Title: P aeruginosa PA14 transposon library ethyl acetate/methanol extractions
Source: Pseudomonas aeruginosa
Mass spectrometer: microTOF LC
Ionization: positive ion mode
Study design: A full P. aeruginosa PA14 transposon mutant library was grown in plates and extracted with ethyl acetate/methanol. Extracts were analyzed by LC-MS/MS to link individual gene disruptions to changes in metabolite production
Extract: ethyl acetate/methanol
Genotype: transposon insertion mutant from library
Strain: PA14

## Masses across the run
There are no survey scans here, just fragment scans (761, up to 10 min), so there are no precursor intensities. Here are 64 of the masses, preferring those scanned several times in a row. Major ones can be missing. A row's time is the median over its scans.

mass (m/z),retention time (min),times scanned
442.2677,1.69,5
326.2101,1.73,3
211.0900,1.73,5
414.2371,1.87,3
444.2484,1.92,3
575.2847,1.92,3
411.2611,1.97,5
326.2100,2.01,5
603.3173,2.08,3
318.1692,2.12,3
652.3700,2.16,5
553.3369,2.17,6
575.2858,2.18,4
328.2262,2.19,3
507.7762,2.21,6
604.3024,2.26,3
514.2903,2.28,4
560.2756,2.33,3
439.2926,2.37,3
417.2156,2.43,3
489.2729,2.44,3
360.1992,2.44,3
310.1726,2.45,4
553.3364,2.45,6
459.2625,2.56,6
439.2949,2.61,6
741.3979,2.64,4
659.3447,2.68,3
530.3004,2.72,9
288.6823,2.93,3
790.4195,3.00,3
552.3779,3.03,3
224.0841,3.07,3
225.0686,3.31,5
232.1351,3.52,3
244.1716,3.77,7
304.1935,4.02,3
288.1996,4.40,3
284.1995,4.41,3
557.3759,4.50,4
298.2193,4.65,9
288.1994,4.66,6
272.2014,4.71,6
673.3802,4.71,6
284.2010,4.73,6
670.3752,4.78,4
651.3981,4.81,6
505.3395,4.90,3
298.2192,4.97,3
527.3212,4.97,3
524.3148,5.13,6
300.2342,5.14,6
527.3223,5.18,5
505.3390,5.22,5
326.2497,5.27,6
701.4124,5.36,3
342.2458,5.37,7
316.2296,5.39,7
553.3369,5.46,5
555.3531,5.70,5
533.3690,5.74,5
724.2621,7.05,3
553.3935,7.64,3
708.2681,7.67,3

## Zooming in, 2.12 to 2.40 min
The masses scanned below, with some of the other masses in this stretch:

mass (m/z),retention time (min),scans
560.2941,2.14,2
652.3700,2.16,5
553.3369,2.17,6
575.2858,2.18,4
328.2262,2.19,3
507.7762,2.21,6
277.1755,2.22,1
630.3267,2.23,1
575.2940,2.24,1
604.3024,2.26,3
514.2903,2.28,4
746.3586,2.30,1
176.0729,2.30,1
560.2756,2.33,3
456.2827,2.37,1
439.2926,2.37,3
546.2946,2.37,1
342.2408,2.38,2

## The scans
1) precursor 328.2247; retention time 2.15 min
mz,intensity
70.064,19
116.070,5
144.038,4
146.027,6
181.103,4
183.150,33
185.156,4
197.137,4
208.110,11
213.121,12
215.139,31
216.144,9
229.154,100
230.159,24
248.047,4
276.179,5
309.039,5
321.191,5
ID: Tentatively Ile-Pro-Val, CCC(C)C(N)C(=O)N1CCCC1C(=O)NC(C(=O)O)C(C)C or a related isomer (C16H29N3O4, [M+H]+). Confidence 0.52. Likely class: Carboxylic acids and derivatives.
Peaks: 229.154 C11H21N2O3+ loss of C5H9NO; 215.139 C10H19N2O3+ loss of C6H11NO; 213.121 C10H17N2O3+ loss of C6H13NO; 183.150 C10H19N2O+ loss of C6H11NO3; 116.070 C5H10NO2+; 70.064 C4H8N+

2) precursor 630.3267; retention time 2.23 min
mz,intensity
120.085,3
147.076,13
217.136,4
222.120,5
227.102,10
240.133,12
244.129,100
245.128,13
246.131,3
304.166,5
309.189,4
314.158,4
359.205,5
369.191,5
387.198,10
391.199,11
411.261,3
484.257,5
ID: Likely formula C30H43N7O8 ([M+H]+, ion C30H44N7O8+). Confidence 0.88. Likely class: Polypeptides. A better scan would help confirm this.
Peaks: 304.166 C16H22N3O3+; 245.128 C14H17N2O2+; 240.133 C11H18N3O3+; 222.120 C6H16N5O4+; 217.136 C13H17N2O+; 147.076 C5H11N2O3+
Chance of each structure for C30H43N7O8 [M+H]+: NCCCCC(NC(=O)C1CCC(=O)N1)C(=O)NC(Cc1ccccc1)C(=O)N1CCCC1C(=O)NC(CCC(N)=O)C(=O)O (in silico), p=0.15; not listed, p=0.85

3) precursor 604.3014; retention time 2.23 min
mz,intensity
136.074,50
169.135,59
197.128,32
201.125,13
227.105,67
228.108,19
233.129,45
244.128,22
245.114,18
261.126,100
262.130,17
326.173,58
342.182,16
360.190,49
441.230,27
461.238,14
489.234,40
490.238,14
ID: Likely formula C29H41N5O9 ([M+H]+, ion C29H42N5O9+). Confidence 0.87. Likely class: Polypeptides. A better scan would help confirm this.
Peaks: 489.234 C24H33N4O7+ loss of C5H9NO2; 342.182 C19H24N3O3+; 233.129 C13H17N2O2+; 197.128 C10H17N2O2+; 169.135 C9H17N2O+
Chance of each structure for C29H41N5O9 [M+H]+: beta-casochemotide-1, CC(C)C(NC(=O)C1CCCN1C(=O)C(N)Cc1ccc(O)cc1)C(=O)NC(CCC(=O)O)C(=O)N1CCCC1C(=O)O, p=0.37; not listed, p=0.63

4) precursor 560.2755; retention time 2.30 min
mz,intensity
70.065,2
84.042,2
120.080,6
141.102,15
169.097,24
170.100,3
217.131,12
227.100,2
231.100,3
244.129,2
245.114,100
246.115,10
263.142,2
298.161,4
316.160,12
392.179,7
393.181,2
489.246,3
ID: [M+H]+ of C27H37N5O8; probably CC(N)C(=O)N1CCCC1C(=O)NC(Cc1ccccc1)C(=O)N1CCCC1C(=O)NC(CCC(=O)O)C(=O)O or a near isomer. Confidence 0.76. Likely class: Polypeptides.
Peaks: 316.160 C12H22N5O5+; 245.114 C10H17N2O5+; 169.097 C8H13N2O2+; 141.102 C7H13N2O+; 120.080 C8H10N+

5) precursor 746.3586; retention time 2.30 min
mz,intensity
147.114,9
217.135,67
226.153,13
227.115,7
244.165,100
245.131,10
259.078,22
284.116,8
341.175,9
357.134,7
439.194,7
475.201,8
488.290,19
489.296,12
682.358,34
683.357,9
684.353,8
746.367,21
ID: Likely formula C35H51N7O9S ([M+H]+, ion C35H52N7O9S+). Confidence 0.86. Likely class: Polypeptides.
Peaks: 244.165 C11H22N3O3+; 147.114 C6H15N2O2+
Chance of each structure for C35H51N7O9S [M+H]+: CS(=O)CCC(NC(=O)C1CCC(=O)N1)C(=O)N1CCCC1C(=O)NC(Cc1ccccc1)C(=O)N1CCCC1C(=O)NC(CCCCN)C(=O)O (in silico), p=0.22; not listed, p=0.78

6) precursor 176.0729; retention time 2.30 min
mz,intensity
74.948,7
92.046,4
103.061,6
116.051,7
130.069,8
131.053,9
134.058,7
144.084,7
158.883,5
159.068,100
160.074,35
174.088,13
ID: Ion formula probably C10H10NO2+. A better scan would help confirm this. Confidence 0.70.
Peaks: 134.058 C8H8NO+ loss of C2H2O; 116.051 C8H6N+ loss of C2H4O2
Chance of each structure for C10H9NO2 [M+H]+: Cc1cc(O)c2ccccc2[n+]1[O-] (in silico), p=0.12; not listed, p=0.88

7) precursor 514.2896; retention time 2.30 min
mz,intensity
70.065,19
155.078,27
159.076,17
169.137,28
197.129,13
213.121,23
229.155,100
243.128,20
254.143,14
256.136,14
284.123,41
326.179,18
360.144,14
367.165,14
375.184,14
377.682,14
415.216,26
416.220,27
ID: Likely formula C23H39N5O8 ([M+H]+, ion C23H40N5O8+). A better scan would help confirm this. Confidence 0.89.
Peaks: 416.220 C22H30N3O5+; 415.216 C18H31N4O7+ loss of C5H9NO; 360.144 C14H22N3O8+ loss of C9H18N2; 256.136 C9H22NO7+; 254.143 C7H20N5O5+; 243.128 C6H19N4O6+; 229.155 C11H21N2O3+; 197.129 C10H17N2O2+; 159.076 C6H11N2O3+; 70.065 C4H8N+

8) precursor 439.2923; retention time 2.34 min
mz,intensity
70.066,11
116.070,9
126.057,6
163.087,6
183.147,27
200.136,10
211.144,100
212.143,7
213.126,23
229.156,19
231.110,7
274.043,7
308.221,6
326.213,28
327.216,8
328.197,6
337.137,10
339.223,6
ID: Likely formula C22H38N4O5 ([M+H]+, ion C22H39N4O5+). Confidence 0.90. Likely class: Polypeptides. A better scan would help confirm this.
Peaks: 326.213 C21H28NO2+; 231.110 C8H15N4O4+; 229.156 C11H21N2O3+; 212.143 C15H18N+; 211.144 C11H19N2O2+; 183.147 C10H19N2O+; 163.087 C9H11N2O+; 126.057 C6H8NO2+; 116.070 C5H10NO2+; 70.066 C4H8N+
Chance of each structure for C22H38N4O5 [M+H]+: CCC(C)C(N)C(=O)N1CCCC1C(=O)NC(CC(C)C)C(=O)N1CCCC1C(=O)O (in silico), p=0.06; CC(C)CC(N)C(=O)N1CCCC1C(=O)NC(CC(C)C)C(=O)N1CCCC1C(=O)O (in silico), p=0.05; CCC(C)C(NC(=O)C1CCCN1C(=O)C(N)CC(C)C)C(=O)N1CCCC1C(=O)O (in silico), p=0.03; not listed, p=0.86

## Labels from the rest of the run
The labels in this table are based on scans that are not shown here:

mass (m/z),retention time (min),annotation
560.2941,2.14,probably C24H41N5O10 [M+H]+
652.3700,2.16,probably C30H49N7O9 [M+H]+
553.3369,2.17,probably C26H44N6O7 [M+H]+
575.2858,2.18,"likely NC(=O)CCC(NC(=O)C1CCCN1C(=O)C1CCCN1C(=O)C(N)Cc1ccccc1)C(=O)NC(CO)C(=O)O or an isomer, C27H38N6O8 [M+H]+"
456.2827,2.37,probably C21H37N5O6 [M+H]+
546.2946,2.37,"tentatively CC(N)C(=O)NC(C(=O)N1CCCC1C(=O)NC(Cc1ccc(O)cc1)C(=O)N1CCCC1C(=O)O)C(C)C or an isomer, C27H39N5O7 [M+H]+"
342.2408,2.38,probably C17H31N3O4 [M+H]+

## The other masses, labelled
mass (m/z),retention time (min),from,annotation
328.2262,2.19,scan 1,"tentatively Ile-Pro-Val or an isomer, C16H29N3O4 [M+H]+"
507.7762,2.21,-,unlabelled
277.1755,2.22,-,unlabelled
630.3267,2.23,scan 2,probably C30H43N7O8 [M+H]+
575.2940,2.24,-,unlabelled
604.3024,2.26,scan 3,probably C29H41N5O9 [M+H]+
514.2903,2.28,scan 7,probably C23H39N5O8 [M+H]+
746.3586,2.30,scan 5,probably C35H51N7O9S [M+H]+
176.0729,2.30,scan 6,tentatively C10H10NO2+
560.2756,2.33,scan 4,"likely CC(N)C(=O)N1CCCC1C(=O)NC(Cc1ccccc1)C(=O)N1CCCC1C(=O)NC(CCC(=O)O)C(=O)O or an isomer, C27H37N5O8 [M+H]+"
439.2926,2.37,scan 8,probably C22H38N4O5 [M+H]+